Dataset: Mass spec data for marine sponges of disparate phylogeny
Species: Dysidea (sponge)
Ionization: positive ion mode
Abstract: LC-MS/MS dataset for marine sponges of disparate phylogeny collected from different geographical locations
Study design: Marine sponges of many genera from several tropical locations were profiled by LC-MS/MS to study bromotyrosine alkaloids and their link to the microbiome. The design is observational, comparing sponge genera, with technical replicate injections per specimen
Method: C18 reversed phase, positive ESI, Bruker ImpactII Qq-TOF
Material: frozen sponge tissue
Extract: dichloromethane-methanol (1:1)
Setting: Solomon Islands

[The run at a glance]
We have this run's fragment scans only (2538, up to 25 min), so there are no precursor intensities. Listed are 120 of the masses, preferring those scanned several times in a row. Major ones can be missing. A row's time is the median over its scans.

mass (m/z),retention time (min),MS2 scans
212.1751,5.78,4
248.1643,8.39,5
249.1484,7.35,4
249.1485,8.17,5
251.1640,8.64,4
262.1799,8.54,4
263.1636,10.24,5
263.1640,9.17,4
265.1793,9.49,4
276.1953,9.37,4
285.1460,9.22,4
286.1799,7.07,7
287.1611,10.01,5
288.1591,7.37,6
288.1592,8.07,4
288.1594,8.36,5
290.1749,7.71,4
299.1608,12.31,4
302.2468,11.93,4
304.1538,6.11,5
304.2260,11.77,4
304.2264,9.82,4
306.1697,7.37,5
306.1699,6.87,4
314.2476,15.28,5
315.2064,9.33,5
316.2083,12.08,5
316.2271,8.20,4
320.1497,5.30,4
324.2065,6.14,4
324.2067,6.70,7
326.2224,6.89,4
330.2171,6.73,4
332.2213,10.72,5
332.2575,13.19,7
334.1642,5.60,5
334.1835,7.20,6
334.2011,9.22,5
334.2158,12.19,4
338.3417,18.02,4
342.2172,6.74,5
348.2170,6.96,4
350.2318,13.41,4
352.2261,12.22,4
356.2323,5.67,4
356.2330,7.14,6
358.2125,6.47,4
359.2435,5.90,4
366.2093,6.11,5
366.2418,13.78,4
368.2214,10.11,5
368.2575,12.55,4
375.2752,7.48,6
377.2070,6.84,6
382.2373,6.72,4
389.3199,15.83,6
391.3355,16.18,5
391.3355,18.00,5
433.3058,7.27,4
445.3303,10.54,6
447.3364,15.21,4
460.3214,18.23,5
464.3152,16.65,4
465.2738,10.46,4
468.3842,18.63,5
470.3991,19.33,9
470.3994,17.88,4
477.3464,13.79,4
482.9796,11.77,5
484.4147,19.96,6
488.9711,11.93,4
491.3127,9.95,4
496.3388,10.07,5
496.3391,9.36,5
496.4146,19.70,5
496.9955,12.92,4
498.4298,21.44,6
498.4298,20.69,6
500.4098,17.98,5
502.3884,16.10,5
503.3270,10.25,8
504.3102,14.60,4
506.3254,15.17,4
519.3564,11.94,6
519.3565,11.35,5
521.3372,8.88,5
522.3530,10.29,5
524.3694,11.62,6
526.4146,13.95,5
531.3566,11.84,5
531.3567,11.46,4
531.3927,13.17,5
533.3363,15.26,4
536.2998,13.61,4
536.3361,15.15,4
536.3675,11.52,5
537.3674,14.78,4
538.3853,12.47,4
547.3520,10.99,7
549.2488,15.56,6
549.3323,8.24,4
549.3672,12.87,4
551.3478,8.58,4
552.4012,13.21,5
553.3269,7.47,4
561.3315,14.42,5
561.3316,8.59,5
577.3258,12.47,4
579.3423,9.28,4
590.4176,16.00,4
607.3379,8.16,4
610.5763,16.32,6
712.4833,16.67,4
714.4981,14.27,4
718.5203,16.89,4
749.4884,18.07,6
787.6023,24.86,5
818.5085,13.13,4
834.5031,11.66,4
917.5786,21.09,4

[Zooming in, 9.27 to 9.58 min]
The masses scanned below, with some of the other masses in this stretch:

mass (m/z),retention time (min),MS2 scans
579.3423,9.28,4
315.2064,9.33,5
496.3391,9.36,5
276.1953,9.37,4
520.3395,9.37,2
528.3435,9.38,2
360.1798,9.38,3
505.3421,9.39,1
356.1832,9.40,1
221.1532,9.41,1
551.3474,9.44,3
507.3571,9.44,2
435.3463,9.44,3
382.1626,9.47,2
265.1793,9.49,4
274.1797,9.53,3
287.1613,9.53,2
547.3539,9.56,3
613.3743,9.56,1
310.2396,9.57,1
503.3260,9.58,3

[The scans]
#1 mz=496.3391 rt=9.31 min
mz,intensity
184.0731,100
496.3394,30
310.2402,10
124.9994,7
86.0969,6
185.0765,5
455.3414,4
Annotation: [M+H]+ of LPC 16:0, C24H50NO7P (rule-based lipid annotation). The spectrum gives chain length, not branching or attachment site.
Assigned peaks:
- 184.0731 C5H15NO4P+
- 124.9994 C2H6O4P+
- 86.0969 C5H12N+

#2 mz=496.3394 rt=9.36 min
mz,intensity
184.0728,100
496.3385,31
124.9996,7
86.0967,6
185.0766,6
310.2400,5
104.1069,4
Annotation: [M+H]+ of LPC 16:0, C24H50NO7P (rule-based lipid annotation).
Assigned peaks:
- 496.3385 C24H51NO7P+ precursor
- 184.0728 C5H15NO4P+
- 124.9996 C2H6O4P+
- 104.1069 C5H14NO+
- 86.0967 C5H12N+

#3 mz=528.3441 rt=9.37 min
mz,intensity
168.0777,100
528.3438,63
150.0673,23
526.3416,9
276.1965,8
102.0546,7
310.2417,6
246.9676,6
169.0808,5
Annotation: Best ion formula, uncertain: C28H51NO6P+. This ion alone may not settle the call. (p = 0.54).
Assigned peaks:
- 276.1965 C17H26NO2+
- 168.0777 C5H15NO3P+
- 102.0546 C4H8NO2+

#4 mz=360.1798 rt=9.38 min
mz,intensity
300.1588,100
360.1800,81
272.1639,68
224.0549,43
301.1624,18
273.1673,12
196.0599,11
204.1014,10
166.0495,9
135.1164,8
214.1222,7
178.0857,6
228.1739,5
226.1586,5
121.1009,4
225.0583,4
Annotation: Ion C20H26NO5+, likely [M+H]+ of C20H25NO5; structure open. (p = 0.84).
Assigned peaks:
- 360.1800 C20H26NO5+ precursor
- 300.1588 C18H22NO3+ loss of C2H4O2
- 272.1639 C17H22NO2+ loss of C3H4O3
- 228.1739 C16H22N+
- 226.1586 C16H20N+
- 224.0549 C10H10NO5+
- 214.1222 C14H16NO+
- 204.1014 C12H14NO2+
- 196.0599 C9H10NO4+
- 178.0857 C10H12NO2+
- 166.0495 C8H8NO3+

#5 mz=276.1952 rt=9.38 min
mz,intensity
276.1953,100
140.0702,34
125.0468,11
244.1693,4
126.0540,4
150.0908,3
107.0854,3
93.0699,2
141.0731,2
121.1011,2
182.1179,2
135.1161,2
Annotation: Ion formula C17H26NO2+; adduct and structure open. (p = 0.98).
Assigned peaks:
- 276.1953 C17H26NO2+ precursor
- 244.1693 C16H22NO+ loss of CH4O
- 182.1179 C10H16NO2+ loss of C7H10
- 150.0908 C9H12NO+
- 140.0702 C7H10NO2+
- 126.0540 C6H8NO2+
- 125.0468 C6H7NO2+•
- 107.0854 C8H11+
- 93.0699 C7H9+

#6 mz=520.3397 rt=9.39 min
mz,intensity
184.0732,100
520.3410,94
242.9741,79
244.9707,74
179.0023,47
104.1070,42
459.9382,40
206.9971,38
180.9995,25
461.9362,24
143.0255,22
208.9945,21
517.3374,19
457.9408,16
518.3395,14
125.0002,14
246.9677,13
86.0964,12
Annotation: [M+H]+ of LPC 18:2, C26H50NO7P (rule-based lipid annotation).
Assigned peaks:
- 520.3410 C26H51NO7P+ precursor
- 184.0732 C5H15NO4P+
- 125.0002 C2H6O4P+
- 104.1070 C5H14NO+
- 86.0964 C5H12N+

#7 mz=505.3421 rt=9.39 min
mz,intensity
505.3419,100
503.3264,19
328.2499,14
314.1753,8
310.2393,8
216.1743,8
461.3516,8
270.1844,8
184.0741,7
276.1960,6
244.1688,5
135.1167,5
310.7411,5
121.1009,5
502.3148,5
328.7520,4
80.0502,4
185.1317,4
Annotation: Mass differences fit CO2 to 461.3516.

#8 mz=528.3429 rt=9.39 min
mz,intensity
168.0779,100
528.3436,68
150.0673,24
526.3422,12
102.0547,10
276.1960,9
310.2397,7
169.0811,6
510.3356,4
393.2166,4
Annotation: Low-mass fragments fit 102.0547 C4H8NO2+. Ranked ion formulas (unconfirmed): C30H46N3O5+, score 0.36.

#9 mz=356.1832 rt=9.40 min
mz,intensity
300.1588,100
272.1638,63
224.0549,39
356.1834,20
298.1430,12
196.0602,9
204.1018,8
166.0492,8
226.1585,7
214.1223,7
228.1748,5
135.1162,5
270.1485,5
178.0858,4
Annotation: Best ion formula, uncertain: C19H27NNaO4+. This ion alone may not settle the call. (p = 0.57).
Assigned peaks:
- 356.1834 C19H27NNaO4+ precursor
- 300.1588 C18H22NO3+
- 272.1638 C17H22NO2+ loss of C2H5NaO2
- 270.1485 C17H20NO2+
- 228.1748 C16H22N+
- 226.1585 C16H20N+
- 214.1223 C14H16NO+
- 204.1018 C12H14NO2+
- 196.0602 C9H10NO4+
- 178.0858 C10H12NO2+
- 166.0492 C8H8NO3+

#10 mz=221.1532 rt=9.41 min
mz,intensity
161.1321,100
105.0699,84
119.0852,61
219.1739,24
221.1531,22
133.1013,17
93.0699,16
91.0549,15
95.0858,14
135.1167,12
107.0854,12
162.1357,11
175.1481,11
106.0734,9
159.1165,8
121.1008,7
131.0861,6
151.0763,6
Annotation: Ion C14H21O2+, likely [M+H]+ of C14H20O2; structure open. (p = 0.80).
Assigned peaks:
- 221.1531 C14H21O2+ precursor
- 175.1481 C13H19+ loss of CH2O2
- 161.1321 C12H17+ loss of C2H4O2
- 159.1165 C12H15+ loss of C2H6O2
- 133.1013 C10H13+ loss of C4H8O2
- 131.0861 C10H11+ loss of C4H10O2
- 119.0852 C9H11+
- 107.0854 C8H11+
- 105.0699 C8H9+
- 95.0858 C7H11+
- 93.0699 C7H9+
- 91.0549 C7H7+

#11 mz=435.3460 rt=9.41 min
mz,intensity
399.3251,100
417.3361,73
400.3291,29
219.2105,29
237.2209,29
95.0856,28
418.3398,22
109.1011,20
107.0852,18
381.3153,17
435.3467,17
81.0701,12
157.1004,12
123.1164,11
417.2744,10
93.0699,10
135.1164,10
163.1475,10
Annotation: Ion formula C27H47O4+; adduct and structure open. (p = 1.00).
Assigned peaks:
- 435.3467 C27H47O4+ precursor
- 417.3361 C27H45O3+ loss of H2O
- 399.3251 C27H43O2+ loss of 2 H2O
- 381.3153 C27H41O+ loss of 3 H2O
- 237.2209 C16H29O+
- 219.2105 C16H27+
- 163.1475 C12H19+
- 157.1004 C12H13+
- 123.1164 C9H15+
- 109.1011 C8H13+
- 107.0852 C8H11+
- 95.0856 C7H11+
- 93.0699 C7H9+
- 81.0701 C6H9+

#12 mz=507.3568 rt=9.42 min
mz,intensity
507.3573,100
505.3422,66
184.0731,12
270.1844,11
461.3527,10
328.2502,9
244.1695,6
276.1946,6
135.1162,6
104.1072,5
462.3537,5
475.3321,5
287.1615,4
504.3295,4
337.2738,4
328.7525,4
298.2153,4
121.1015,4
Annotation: Ion C32H47N2O3+, likely [M+H]+ of C32H46N2O3; structure open.

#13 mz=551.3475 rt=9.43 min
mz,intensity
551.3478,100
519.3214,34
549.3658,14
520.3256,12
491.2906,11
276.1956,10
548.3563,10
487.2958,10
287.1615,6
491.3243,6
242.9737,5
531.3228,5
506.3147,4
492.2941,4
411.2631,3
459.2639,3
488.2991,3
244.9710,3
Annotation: Mass differences fit CH4O to 519.3214.

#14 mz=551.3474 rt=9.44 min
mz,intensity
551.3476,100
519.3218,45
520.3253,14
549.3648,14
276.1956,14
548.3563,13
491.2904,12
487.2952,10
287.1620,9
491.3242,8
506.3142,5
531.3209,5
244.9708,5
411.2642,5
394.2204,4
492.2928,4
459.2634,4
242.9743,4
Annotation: Mass differences fit CH4O to 519.3218.

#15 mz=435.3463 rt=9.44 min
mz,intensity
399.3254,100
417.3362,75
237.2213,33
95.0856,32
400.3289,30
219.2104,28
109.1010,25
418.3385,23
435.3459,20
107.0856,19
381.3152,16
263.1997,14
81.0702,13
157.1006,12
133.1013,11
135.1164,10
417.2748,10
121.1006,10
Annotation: Ion formula C27H47O4+; adduct and structure open. (p = 1.00).
Assigned peaks:
- 435.3459 C27H47O4+ precursor
- 417.3362 C27H45O3+ loss of H2O
- 399.3254 C27H43O2+ loss of 2 H2O
- 381.3152 C27H41O+ loss of 3 H2O
- 263.1997 C17H27O2+
- 237.2213 C16H29O+
- 219.2104 C16H27+
- 157.1006 C12H13+
- 133.1013 C10H13+
- 109.1010 C8H13+
- 107.0856 C8H11+
- 95.0856 C7H11+
- 81.0702 C6H9+

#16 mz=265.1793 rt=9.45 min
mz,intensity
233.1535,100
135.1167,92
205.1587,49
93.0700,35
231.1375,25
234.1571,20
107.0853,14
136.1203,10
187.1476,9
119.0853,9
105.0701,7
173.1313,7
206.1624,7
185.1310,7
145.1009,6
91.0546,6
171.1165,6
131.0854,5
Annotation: Ion C16H25O3+, likely [M+H]+ of C16H24O3; structure open. (p = 0.99).
Candidates for C16H24O3 [M+H]+, with the chance of each:
- COC(=O)CCCC(=O)C12CC3CC(CC(C3)C1)C2 (in silico), p=0.08
- methyl 3-(1-adamantyl)-2,2-dimethyl-3-oxopropanoate, COC(=O)C(C)(C)C(=O)C12CC3CC(CC(C3)C1)C2, p=0.04
- something else, p=0.88
Assigned peaks:
- 233.1535 C15H21O2+ loss of CH4O
- 231.1375 C15H19O2+
- 205.1587 C14H21O+ loss of C2H4O2
- 187.1476 C14H19+ loss of C2H6O3
- 173.1313 C13H17+ loss of C3H8O3
- 171.1165 C13H15+
- 145.1009 C11H13+
- 131.0854 C10H11+
- 119.0853 C9H11+
- 107.0853 C8H11+
- 105.0701 C8H9+
- 93.0700 C7H9+
- 91.0546 C7H7+

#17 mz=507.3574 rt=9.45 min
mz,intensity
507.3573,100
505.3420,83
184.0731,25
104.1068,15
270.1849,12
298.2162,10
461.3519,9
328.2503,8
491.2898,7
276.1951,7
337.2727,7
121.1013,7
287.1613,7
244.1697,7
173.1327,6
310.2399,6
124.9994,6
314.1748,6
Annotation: Ion C32H47N2O3+, likely [M+H]+ of C32H46N2O3; structure open.

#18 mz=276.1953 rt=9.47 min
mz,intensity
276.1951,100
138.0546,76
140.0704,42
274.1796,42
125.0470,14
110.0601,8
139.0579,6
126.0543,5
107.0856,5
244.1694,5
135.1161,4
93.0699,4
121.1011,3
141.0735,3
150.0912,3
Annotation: Ion C17H26NO2+, likely [M+H]+ of C17H25NO2; structure open. (p = 0.93).
Assigned peaks:
- 276.1951 C17H26NO2+ precursor
- 244.1694 C16H22NO+ loss of CH4O
- 150.0912 C9H12NO+
- 140.0704 C7H10NO2+
- 138.0546 C7H8NO2+
- 126.0543 C6H8NO2+
- 125.0470 C6H7NO2+•
- 110.0601 C6H8NO+
- 107.0856 C8H11+
- 93.0699 C7H9+

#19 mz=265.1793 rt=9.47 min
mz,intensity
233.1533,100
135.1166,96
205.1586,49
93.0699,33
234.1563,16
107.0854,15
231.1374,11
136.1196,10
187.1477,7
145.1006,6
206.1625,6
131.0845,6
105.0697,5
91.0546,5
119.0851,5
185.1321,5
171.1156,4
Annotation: Ion C16H25O3+, likely [M+H]+ of C16H24O3; structure open. (p = 0.99).
Candidates for C16H24O3 [M+H]+, with the chance of each:
- COC(=O)CCCC(=O)C12CC3CC(CC(C3)C1)C2 (in silico), p=0.08
- methyl 3-(1-adamantyl)-2,2-dimethyl-3-oxopropanoate, COC(=O)C(C)(C)C(=O)C12CC3CC(CC(C3)C1)C2, p=0.04
- something else, p=0.88
Assigned peaks:
- 233.1533 C15H21O2+ loss of CH4O
- 231.1374 C15H19O2+
- 205.1586 C14H21O+ loss of C2H4O2
- 187.1477 C14H19+ loss of C2H6O3
- 185.1321 C14H17+
- 171.1156 C13H15+
- 145.1006 C11H13+
- 131.0845 C10H11+
- 119.0851 C9H11+
- 107.0854 C8H11+
- 105.0697 C8H9+
- 93.0699 C7H9+
- 91.0546 C7H7+

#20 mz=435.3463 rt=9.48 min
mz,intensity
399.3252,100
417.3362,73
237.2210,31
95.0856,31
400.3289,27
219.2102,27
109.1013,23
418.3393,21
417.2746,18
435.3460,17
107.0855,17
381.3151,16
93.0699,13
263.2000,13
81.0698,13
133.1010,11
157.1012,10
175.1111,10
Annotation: Ion formula C27H47O4+; adduct and structure open. (p = 1.00).
Assigned peaks:
- 435.3460 C27H47O4+ precursor
- 417.3362 C27H45O3+ loss of H2O
- 399.3252 C27H43O2+ loss of 2 H2O
- 381.3151 C27H41O+ loss of 3 H2O
- 263.2000 C17H27O2+
- 237.2210 C16H29O+
- 219.2102 C16H27+
- 175.1111 C12H15O+
- 157.1012 C12H13+
- 133.1010 C10H13+
- 109.1013 C8H13+
- 107.0855 C8H11+
- 95.0856 C7H11+
- 93.0699 C7H9+
- 81.0698 C6H9+

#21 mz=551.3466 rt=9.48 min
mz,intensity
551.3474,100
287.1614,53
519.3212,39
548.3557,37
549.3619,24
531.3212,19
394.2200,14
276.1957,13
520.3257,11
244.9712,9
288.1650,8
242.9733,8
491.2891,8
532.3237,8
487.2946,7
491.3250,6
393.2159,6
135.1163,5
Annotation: Mass differences fit CH4O to 519.3212, C2H4O2 to 491.3250.

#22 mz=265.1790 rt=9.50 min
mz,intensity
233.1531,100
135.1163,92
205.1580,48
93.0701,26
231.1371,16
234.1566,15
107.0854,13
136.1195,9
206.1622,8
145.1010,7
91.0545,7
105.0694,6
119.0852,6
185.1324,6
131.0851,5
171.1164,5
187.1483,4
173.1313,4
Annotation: Ion C16H25O3+, likely [M+H]+ of C16H24O3; structure open. (p = 0.99).
Candidates for C16H24O3 [M+H]+, with the chance of each:
- COC(=O)CCCC(=O)C12CC3CC(CC(C3)C1)C2 (in silico), p=0.08
- methyl 3-(1-adamantyl)-2,2-dimethyl-3-oxopropanoate, COC(=O)C(C)(C)C(=O)C12CC3CC(CC(C3)C1)C2, p=0.04
- something else, p=0.88
Assigned peaks:
- 233.1531 C15H21O2+ loss of CH4O
- 231.1371 C15H19O2+
- 205.1580 C14H21O+ loss of C2H4O2
- 187.1483 C14H19+ loss of C2H6O3
- 185.1324 C14H17+
- 173.1313 C13H17+ loss of C3H8O3
- 171.1164 C13H15+
- 145.1010 C11H13+
- 131.0851 C10H11+
- 119.0852 C9H11+
- 107.0854 C8H11+
- 105.0694 C8H9+
- 93.0701 C7H9+
- 91.0545 C7H7+

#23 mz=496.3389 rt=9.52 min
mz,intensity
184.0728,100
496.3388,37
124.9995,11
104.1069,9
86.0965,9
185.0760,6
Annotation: Lipid: LPC 16:0 (C24H50NO7P, [M+H]+).
Assigned peaks:
- 496.3388 C24H51NO7P+ precursor
- 184.0728 C5H15NO4P+
- 124.9995 C2H6O4P+
- 104.1069 C5H14NO+
- 86.0965 C5H12N+

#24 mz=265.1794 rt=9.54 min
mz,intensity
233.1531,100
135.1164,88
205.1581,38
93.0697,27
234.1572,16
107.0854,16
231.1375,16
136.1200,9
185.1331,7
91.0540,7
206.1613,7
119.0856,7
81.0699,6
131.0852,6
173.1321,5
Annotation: Ion C16H25O3+, likely [M+H]+ of C16H24O3; structure open. (p = 0.99).
Candidates for C16H24O3 [M+H]+, with the chance of each:
- COC(=O)CCCC(=O)C12CC3CC(CC(C3)C1)C2 (in silico), p=0.08
- methyl 3-(1-adamantyl)-2,2-dimethyl-3-oxopropanoate, COC(=O)C(C)(C)C(=O)C12CC3CC(CC(C3)C1)C2, p=0.04
- something else, p=0.88
Assigned peaks:
- 233.1531 C15H21O2+ loss of CH4O
- 231.1375 C15H19O2+
- 205.1581 C14H21O+ loss of C2H4O2
- 185.1331 C14H17+
- 173.1321 C13H17+ loss of C3H8O3
- 131.0852 C10H11+
- 119.0856 C9H11+
- 107.0854 C8H11+
- 93.0697 C7H9+
- 91.0540 C7H7+
- 81.0699 C6H9+

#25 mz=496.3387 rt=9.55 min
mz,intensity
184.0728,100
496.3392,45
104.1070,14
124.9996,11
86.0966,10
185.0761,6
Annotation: Lipid: LPC 16:0 (C24H50NO7P, [M+H]+).
Assigned peaks:
- 496.3392 C24H51NO7P+ precursor
- 184.0728 C5H15NO4P+
- 124.9996 C2H6O4P+
- 104.1070 C5H14NO+
- 86.0966 C5H12N+

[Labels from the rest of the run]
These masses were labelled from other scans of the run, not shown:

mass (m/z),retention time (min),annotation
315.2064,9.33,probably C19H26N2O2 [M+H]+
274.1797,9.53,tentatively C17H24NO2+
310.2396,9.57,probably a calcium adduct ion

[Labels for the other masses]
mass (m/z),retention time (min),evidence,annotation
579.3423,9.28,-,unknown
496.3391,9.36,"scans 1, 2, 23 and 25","LPC 16:0, C24H50NO7P [M+H]+"
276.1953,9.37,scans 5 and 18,probably C17H25NO2 [M+H]+
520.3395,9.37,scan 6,"LPC 18:2, C26H50NO7P [M+H]+"
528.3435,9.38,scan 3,tentatively C28H51NO6P+
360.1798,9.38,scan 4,probably C20H25NO5 [M+H]+
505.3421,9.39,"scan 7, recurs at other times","unknown (perhaps background, or a peak's tail)"
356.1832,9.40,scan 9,tentatively C19H27NNaO4+
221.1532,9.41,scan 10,probably C14H20O2 [M+H]+
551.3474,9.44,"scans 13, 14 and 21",unknown
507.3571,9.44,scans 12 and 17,probably C32H46N2O3 [M+H]+
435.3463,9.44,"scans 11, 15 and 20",C27H47O4+
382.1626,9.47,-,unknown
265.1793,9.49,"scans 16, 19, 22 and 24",probably C16H24O3 [M+H]+
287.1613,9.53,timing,probably [M+Na]+ of the molecule that gives 265.1793 (C16H24O3)
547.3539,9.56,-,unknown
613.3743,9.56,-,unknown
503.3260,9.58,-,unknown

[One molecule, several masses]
- At 9.49 min, 2 masses probably come from one molecule, C16H24O3: 265.1793 [M+H]+ and 287.1613 [M+Na]+.